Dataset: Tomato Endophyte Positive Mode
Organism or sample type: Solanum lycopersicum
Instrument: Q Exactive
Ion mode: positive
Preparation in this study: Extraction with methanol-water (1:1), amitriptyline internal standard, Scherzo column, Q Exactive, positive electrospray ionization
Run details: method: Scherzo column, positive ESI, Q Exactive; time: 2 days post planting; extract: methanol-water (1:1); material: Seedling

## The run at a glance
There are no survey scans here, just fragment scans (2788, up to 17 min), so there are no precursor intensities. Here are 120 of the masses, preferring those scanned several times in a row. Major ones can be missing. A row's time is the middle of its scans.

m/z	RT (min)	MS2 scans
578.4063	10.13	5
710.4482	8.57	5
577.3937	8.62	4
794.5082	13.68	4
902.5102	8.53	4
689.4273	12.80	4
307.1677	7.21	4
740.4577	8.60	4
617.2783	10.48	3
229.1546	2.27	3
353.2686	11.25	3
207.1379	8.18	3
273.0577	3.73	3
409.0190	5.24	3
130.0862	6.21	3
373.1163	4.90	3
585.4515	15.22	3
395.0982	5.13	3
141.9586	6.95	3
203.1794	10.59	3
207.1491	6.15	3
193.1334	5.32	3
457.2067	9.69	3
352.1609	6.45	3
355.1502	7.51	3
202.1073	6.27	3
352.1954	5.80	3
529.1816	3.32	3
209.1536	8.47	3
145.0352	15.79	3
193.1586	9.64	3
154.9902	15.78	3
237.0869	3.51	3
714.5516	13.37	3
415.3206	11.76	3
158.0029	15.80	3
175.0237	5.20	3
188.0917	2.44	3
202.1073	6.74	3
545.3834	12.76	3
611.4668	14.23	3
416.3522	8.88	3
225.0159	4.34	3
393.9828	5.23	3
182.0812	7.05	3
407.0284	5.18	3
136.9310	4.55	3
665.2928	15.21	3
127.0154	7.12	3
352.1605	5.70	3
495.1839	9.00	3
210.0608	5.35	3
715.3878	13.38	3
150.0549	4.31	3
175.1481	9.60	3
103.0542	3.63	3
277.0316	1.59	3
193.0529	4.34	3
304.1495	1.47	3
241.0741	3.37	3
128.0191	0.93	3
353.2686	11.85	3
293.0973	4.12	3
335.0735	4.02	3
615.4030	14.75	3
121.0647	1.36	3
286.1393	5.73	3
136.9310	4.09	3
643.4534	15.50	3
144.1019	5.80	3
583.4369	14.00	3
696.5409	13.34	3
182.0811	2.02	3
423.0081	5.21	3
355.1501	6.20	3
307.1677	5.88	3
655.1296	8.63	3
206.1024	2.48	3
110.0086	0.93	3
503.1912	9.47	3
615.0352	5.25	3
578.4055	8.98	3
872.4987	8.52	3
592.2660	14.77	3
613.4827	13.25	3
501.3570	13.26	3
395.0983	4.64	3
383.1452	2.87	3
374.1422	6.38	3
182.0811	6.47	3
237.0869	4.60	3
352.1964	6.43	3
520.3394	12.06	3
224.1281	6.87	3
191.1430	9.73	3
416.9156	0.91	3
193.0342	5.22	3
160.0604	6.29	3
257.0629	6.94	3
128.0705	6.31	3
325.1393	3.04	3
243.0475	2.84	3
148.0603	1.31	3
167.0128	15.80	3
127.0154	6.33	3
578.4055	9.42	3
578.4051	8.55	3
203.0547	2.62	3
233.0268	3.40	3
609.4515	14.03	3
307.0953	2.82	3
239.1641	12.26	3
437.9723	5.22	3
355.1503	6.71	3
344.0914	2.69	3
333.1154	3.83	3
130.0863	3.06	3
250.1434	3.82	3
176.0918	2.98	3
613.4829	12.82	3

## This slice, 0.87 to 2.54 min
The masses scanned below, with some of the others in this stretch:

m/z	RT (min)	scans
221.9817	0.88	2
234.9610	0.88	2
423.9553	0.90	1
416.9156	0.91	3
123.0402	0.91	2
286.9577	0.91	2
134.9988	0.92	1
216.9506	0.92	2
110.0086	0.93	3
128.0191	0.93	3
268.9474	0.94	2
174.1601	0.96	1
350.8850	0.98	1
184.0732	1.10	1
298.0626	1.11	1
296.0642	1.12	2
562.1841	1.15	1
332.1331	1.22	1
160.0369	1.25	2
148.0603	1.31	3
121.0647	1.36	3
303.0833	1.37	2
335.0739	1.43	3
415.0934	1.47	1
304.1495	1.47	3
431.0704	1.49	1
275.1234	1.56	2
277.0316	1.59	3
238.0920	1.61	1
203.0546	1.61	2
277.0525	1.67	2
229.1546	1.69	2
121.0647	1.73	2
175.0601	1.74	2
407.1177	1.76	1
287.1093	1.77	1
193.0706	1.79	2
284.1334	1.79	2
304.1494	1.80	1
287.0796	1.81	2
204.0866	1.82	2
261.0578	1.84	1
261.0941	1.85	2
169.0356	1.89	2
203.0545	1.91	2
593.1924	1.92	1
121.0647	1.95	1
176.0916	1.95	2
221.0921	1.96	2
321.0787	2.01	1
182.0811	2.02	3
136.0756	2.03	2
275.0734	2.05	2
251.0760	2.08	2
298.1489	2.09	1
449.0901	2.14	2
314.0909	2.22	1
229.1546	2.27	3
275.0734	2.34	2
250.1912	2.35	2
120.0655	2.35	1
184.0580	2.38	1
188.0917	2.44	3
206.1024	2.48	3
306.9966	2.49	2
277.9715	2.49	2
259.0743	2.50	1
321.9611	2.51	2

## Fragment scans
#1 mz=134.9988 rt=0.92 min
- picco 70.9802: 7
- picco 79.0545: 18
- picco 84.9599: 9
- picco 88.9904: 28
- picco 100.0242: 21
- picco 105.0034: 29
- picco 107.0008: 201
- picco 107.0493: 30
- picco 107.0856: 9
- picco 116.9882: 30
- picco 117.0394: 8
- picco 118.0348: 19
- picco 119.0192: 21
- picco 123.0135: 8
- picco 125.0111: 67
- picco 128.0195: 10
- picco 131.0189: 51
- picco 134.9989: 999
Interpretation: Precursor loses H2O to 116.9882. Formula: undetermined. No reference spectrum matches.

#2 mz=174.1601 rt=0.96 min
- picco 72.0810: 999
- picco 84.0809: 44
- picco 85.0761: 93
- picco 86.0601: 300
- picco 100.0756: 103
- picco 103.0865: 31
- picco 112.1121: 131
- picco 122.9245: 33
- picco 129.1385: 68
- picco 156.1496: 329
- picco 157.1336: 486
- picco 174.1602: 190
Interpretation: Fragments: 157.1336 C8H17N2O+, 86.0601 C4H8NO+, 72.0810 C4H10N+. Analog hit: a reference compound | CCCC(=O)NCCCCNCCCN | [M+H]+ | delta -42.0470 | -C3H6. Formula C8H19N3O, [M+H]+. The formula is firmer than the structure.

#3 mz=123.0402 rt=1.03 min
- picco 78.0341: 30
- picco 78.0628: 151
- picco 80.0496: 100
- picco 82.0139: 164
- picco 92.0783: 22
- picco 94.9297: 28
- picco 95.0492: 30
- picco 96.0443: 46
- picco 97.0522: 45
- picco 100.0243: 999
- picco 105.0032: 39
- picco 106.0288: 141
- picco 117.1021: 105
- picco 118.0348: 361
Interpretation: Reads as magnesium adduct ion (MgC4H7N2O+).

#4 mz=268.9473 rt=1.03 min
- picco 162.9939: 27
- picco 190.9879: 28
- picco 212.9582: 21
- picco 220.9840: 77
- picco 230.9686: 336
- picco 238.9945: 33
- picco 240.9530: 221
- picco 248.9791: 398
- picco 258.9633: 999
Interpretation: Likely inorganic or metal-containing ion.

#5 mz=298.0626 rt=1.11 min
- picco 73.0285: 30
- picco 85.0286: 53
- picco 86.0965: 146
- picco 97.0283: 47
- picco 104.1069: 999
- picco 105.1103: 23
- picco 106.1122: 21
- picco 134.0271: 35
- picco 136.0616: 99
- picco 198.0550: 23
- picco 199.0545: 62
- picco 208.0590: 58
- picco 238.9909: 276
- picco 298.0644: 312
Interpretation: Likely Glycero-3-phosphocholine, C[N+](C)(C)CCOP(=O)([O-])OCC(O)CO (C8H20NO6P, [M+K]+). Likely class: Glycerophospholipids. What was isolated is the M+2 isotope of that ion.

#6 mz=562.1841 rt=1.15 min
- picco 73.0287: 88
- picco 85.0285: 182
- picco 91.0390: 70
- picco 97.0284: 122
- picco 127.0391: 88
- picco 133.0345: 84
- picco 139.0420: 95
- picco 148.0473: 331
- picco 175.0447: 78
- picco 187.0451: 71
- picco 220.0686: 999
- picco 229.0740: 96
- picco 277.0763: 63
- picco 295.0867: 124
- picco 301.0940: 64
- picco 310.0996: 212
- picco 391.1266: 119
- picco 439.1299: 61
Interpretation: By mass alone: 127.0391 C6H7O3+, 97.0284 C5H5O2+, 91.0390 C3H7O3+, 85.0285 C4H5O2+, 73.0287 C3H5O2+. Formula: undetermined. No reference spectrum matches.

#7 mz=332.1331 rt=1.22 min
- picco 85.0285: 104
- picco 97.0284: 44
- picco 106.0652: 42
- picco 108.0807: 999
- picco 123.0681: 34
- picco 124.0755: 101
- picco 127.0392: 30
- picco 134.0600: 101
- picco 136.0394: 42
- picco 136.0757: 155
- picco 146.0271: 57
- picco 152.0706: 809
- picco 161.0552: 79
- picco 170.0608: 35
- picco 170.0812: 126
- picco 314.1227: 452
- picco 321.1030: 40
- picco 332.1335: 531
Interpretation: Precursor loses H2O to 314.1227, C6H10O5 to 170.0812, C6H12O6 to 152.0706. Assigned ions: 314.1227 C14H20NO7+, 170.0812 C8H12NO3+, 152.0706 C8H10NO2+, 136.0757 C8H10NO+, 108.0807 C7H10N+, 85.0285 C4H5O2+. Tentatively Pyridoxine + O-Hex, Cc1ncc(COC2OC(CO)C(O)C(O)C2O)c(CO)c1O or a related isomer (C14H21NO8, [M+H]+). Likely class: Pyridines and derivatives.
Candidates for C14H21NO8 [M+H]+, with the chance of each:
  Pyridoxine + O-Hex, Cc1ncc(COC2OC(CO)C(O)C(O)C2O)c(CO)c1O (24%)
  Cc1ncc(COCC2OC(O)C(O)C(O)C2O)c(CO)c1O (6%)
  Cc1ncc(COC2(CO)OC(CO)C(O)C2O)c(CO)c1O (4%)
  not listed (66%)

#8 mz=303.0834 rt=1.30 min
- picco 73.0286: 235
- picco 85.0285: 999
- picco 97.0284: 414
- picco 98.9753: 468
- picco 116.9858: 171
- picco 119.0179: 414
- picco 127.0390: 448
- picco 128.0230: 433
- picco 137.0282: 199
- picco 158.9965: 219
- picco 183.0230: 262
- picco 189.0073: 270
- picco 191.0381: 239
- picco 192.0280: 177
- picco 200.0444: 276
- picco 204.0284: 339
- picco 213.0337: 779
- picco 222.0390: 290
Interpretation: By mass alone: 127.0390 C6H7O3+, 97.0284 C5H5O2+, 85.0285 C4H5O2+, 73.0286 C3H5O2+. Formula: undetermined. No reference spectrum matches.

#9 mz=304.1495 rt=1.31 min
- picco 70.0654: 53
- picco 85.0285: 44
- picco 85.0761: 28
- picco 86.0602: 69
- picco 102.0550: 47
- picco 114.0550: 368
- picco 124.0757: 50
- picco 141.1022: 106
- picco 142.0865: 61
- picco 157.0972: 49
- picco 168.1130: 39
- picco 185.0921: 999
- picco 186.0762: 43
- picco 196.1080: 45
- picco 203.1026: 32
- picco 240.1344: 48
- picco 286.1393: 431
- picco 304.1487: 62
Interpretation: Precursor loses H2O to 286.1393. Likely Nicotianamine, NC(CCNC(CCN1CCC1C(=O)O)C(=O)O)C(=O)O (C12H21N3O6, [M+H]+). Likely class: Carboxylic acids and derivatives.
Candidates for C12H21N3O6 [M+H]+, with the chance of each:
  Nicotianamine, NC(CCNC(CCN1CCC1C(=O)O)C(=O)O)C(=O)O (75%)
  not listed (25%)

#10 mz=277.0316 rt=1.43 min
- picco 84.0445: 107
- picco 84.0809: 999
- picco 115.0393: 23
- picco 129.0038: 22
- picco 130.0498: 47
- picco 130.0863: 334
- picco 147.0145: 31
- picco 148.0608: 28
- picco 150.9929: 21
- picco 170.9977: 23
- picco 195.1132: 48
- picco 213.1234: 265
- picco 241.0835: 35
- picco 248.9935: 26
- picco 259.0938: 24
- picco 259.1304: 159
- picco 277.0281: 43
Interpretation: By mass alone: 84.0445 C4H6NO+. Ranked ion formulas (unconfirmed): C9H13N2O4S2+, score 0.08. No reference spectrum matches.

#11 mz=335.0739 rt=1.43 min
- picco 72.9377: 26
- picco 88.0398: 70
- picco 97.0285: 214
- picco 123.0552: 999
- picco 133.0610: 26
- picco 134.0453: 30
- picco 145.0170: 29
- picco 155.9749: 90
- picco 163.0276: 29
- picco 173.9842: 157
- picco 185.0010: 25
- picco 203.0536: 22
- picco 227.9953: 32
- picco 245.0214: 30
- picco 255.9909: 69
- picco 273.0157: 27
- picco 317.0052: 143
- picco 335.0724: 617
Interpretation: By mass alone: 123.0552 C6H7N2O+, 97.0285 C5H5O2+, 88.0398 C3H6NO2+. Formula: undetermined. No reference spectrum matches.

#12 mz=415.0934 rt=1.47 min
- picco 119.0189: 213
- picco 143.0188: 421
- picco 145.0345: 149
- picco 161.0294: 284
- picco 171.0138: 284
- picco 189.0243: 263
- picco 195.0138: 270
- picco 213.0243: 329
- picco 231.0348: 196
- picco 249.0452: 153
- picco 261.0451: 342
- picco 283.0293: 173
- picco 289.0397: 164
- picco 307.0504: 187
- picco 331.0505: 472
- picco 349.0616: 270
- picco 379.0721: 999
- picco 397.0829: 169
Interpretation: Fragments: 397.0829 C18H16F3N2O3S+, 379.0721 C18H14F3N2O2S+, 349.0616 C17H12F3N2OS+, 331.0505 C17H10F3N2S+, 307.0504 C15H10F3N2S+. C18H18F3N2O4S+ fits the precursor's mass; [M+H]+ of C18H17F3N2O4S. Structure not assigned.

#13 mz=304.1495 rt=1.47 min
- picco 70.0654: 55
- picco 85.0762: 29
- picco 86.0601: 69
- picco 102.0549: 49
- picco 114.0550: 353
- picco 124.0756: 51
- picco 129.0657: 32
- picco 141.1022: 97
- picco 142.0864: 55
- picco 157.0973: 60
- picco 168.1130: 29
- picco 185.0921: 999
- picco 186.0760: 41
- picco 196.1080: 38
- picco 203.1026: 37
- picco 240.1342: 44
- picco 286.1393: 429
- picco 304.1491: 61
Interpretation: Precursor loses H2O to 286.1393. Likely Nicotianamine, NC(CCNC(CCN1CCC1C(=O)O)C(=O)O)C(=O)O (C12H21N3O6, [M+H]+). Likely class: Carboxylic acids and derivatives.
Candidates for C12H21N3O6 [M+H]+, with the chance of each:
  Nicotianamine, NC(CCNC(CCN1CCC1C(=O)O)C(=O)O)C(=O)O (76%)
  not listed (24%)

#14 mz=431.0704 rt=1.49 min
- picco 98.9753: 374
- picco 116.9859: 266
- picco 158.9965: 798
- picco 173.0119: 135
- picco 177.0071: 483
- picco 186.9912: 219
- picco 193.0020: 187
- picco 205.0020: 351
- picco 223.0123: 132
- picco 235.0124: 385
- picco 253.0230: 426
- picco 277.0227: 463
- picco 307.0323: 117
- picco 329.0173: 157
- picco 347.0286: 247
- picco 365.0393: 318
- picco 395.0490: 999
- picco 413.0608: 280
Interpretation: Precursor loses H2O to 413.0608, 2 H2O to 395.0490. Formula: undetermined. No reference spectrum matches.

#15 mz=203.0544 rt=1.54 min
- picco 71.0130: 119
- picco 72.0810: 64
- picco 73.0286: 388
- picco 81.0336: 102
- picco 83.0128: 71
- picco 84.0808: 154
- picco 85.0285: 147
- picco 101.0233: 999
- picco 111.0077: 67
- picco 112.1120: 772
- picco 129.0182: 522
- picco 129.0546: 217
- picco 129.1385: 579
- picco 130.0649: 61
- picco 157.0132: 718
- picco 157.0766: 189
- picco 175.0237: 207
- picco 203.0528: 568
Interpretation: Precursor loses C2H4 to 175.0237, C2H6O to 157.0132, C2H2O3 to 129.0546, C5H8O4 to 71.0130. By mass alone: 157.0132 C6H5O5+, 129.0546 C6H9O3+, 101.0233 C4H5O3+, 85.0285 C4H5O2+, 73.0286 C3H5O2+. Formula: undetermined. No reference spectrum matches.

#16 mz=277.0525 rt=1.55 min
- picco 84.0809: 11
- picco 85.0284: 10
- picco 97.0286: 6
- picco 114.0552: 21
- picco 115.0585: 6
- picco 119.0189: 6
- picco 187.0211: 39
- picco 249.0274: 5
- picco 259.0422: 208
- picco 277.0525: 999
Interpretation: Precursor loses H2O to 259.0422. Likely formula C8H14O9 ([M+Na]+, ion C8H14NaO9+). A better scan would help confirm this.

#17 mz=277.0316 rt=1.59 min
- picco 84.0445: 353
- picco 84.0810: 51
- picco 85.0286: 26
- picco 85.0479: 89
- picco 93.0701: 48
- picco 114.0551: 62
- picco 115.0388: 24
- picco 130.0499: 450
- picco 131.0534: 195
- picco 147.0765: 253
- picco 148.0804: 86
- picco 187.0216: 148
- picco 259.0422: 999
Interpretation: By mass alone: 130.0499 C5H8NO3+, 114.0551 C5H8NO2+, 84.0445 C4H6NO+. Formula: undetermined. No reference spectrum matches.

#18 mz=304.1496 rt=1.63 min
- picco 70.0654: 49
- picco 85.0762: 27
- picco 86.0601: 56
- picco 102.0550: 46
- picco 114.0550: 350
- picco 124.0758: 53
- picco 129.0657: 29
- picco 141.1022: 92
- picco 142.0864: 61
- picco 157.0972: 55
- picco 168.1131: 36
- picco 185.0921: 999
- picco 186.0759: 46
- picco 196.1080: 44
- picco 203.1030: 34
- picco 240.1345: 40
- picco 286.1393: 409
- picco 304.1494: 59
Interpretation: Precursor loses H2O to 286.1393. Fragments: 286.1393 C12H20N3O5+, 185.0921 C8H13N2O3+. Likely Nicotianamine, NC(CCNC(CCN1CCC1C(=O)O)C(=O)O)C(=O)O (C12H21N3O6, [M+H]+). Likely class: Carboxylic acids and derivatives.
Candidates for C12H21N3O6 [M+H]+, with the chance of each:
  Nicotianamine, NC(CCNC(CCN1CCC1C(=O)O)C(=O)O)C(=O)O (75%)
  not listed (25%)

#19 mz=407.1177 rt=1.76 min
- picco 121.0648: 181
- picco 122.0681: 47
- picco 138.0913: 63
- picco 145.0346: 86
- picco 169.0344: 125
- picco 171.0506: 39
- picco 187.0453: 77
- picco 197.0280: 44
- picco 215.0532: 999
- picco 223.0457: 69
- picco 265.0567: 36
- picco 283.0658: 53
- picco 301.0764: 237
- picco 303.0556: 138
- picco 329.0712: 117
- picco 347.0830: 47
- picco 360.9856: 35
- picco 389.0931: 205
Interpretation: Precursor loses C6H6 to 329.0712. By mass alone: 138.0913 C8H12NO+, 121.0648 C8H9O+. Formula: undetermined. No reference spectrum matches.

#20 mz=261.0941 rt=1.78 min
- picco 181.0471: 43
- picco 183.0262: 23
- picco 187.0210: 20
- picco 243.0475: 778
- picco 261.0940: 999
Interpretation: Best ion formula, uncertain: C9H18NaO7+. Another ion of the same compound would help confirm this.

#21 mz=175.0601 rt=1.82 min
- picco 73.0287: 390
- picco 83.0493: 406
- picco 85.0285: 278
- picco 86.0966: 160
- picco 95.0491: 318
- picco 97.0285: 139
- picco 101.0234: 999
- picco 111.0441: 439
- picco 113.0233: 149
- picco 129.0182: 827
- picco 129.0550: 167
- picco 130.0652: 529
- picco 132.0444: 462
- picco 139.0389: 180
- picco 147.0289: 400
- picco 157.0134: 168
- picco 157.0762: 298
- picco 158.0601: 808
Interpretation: Precursor loses C2H4 to 147.0289, 2 H2O to 139.0389, C2H6O to 129.0182, CH2O2 + H2O to 111.0441. By mass alone: 147.0289 C5H7O5+, 111.0441 C6H7O2+, 101.0234 C4H5O3+, 83.0493 C5H7O+, 73.0287 C3H5O2+. Formula: undetermined. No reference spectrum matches.

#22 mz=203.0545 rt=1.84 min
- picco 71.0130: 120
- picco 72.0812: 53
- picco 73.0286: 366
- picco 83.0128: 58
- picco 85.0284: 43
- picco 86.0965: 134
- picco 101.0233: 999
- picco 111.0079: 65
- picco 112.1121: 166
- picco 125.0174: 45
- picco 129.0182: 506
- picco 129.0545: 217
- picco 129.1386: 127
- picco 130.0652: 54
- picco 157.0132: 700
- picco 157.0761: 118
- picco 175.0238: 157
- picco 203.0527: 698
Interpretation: Precursor loses C2H4 to 175.0238, C2H6O to 157.0132, C2H2O3 to 129.0545, C5H8O4 to 71.0130. By mass alone: 157.0132 C6H5O5+, 129.0545 C6H9O3+, 101.0233 C4H5O3+, 73.0286 C3H5O2+, 71.0130 C3H3O2+. Formula: undetermined. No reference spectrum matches.

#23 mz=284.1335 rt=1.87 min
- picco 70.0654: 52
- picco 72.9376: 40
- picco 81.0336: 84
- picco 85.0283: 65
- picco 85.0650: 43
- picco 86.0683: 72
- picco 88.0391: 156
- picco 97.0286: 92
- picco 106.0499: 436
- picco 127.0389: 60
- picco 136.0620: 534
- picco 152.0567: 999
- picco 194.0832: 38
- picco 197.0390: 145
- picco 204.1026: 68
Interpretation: By mass alone: 106.0499 C3H8NO3+, 97.0286 C5H5O2+, 88.0391 C3H6NO2+, 81.0336 C5H5O+, 70.0654 C4H8N+. Formula: undetermined. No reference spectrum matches.

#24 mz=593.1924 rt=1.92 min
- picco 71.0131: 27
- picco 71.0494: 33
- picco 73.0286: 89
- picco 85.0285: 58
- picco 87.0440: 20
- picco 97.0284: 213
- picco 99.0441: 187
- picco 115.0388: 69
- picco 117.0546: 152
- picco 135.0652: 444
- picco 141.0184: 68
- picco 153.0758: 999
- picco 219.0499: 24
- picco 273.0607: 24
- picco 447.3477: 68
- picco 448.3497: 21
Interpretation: Likely formula C21H36O19 ([M+H]+, ion C21H37O19+). Another ion of the same compound would help confirm this.

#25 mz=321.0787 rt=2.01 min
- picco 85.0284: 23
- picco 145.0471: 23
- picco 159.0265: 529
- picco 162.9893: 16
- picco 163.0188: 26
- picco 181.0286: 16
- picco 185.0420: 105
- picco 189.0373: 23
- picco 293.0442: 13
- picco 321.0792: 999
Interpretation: Likely formula C10H18O10 ([M+Na]+, ion C10H18NaO10+).

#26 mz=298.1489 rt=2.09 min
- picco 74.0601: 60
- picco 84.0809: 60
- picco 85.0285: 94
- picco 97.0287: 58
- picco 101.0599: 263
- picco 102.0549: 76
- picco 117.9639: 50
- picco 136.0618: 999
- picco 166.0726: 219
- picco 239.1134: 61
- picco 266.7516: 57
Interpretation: By mass alone: 102.0549 C4H8NO2+, 101.0599 C5H9O2+, 85.0285 C4H5O2+, 84.0809 C5H10N+, 74.0601 C3H8NO+. Formula: undetermined. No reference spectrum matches.

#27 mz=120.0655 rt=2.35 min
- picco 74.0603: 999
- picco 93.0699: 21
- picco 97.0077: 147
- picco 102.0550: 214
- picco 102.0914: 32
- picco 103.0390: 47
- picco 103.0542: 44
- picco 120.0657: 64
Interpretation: Likely formula C4H9NO3 ([M+H]+, ion C4H10NO3+). Likely class: Carboxylic acids and derivatives.
Candidates for C4H9NO3 [M+H]+, with the chance of each:
  threonine, CC(O)C(N)C(=O)O (41%)
  not listed (59%)

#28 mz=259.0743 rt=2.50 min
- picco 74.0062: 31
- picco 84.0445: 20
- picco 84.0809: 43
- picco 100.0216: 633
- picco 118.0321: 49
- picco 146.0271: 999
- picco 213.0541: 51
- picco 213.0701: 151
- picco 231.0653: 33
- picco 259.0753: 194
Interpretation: Composition C10H15N2O4S+; not identified further. Likely class: Carboxylic acids and derivatives.

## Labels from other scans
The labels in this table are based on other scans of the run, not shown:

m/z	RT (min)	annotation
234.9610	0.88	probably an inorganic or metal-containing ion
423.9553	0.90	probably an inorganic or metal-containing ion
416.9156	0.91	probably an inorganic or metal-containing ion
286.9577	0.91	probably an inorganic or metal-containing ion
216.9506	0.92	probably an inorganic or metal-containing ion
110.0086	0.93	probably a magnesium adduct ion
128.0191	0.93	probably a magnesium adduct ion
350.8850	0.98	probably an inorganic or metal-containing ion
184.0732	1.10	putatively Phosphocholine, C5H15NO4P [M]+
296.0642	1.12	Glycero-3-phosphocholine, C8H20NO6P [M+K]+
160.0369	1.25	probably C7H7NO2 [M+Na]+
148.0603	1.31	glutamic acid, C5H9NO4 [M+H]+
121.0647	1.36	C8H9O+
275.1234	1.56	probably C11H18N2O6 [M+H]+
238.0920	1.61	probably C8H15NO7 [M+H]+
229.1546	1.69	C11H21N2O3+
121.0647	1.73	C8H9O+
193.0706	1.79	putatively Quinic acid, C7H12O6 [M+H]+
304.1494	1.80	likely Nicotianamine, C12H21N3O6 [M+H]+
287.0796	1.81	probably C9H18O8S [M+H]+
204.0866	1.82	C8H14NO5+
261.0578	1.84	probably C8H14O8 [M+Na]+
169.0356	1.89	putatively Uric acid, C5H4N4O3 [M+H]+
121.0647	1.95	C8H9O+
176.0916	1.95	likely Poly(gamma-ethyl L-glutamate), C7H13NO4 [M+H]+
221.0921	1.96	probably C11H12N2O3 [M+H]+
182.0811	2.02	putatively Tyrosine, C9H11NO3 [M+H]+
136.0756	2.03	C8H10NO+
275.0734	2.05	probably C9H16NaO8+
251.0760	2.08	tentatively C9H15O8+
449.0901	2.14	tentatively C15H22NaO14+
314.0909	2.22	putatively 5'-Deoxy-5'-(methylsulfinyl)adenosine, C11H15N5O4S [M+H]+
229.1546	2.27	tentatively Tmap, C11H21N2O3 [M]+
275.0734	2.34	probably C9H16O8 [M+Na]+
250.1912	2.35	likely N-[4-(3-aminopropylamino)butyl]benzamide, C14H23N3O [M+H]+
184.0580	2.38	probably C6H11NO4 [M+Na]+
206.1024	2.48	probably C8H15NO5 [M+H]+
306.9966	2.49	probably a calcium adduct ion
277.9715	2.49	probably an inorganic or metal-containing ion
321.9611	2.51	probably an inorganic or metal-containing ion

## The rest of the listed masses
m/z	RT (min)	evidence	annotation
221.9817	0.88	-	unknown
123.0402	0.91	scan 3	probably a magnesium adduct ion
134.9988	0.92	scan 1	unknown
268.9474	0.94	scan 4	probably an inorganic or metal-containing ion
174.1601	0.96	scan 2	probably C8H19N3O [M+H]+
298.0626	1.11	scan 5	perhaps an isotope peak of C8H20KNO6P+
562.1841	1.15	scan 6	unknown
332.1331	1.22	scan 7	tentatively Pyridoxine + O-Hex or an isomer, C14H21NO8 [M+H]+
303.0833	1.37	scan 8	unknown
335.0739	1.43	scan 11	unknown
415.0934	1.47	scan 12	probably C18H17F3N2O4S [M+H]+
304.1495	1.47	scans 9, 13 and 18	likely Nicotianamine, C12H21N3O6 [M+H]+
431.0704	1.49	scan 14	unknown
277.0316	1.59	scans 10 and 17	unknown
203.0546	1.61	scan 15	unknown
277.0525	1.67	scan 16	probably C8H14O9 [M+Na]+
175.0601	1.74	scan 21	unknown
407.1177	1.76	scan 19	unknown
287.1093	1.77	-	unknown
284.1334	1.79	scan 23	unknown
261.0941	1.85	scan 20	tentatively C9H18NaO7+
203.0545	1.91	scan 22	unknown
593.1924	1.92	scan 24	probably C21H36O19 [M+H]+
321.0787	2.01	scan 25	probably C10H18O10 [M+Na]+
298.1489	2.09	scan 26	unknown
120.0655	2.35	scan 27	probably C4H9NO3 [M+H]+
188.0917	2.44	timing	probably [M+H-H2O]+ of the molecule that gives 206.1024 (C8H15NO5)
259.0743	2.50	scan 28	C10H15N2O4S+

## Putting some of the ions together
- At 2.48 min, 2 masses probably come from one molecule, C8H15NO5: 206.1024 [M+H]+ and 188.0917 [M+H-H2O]+.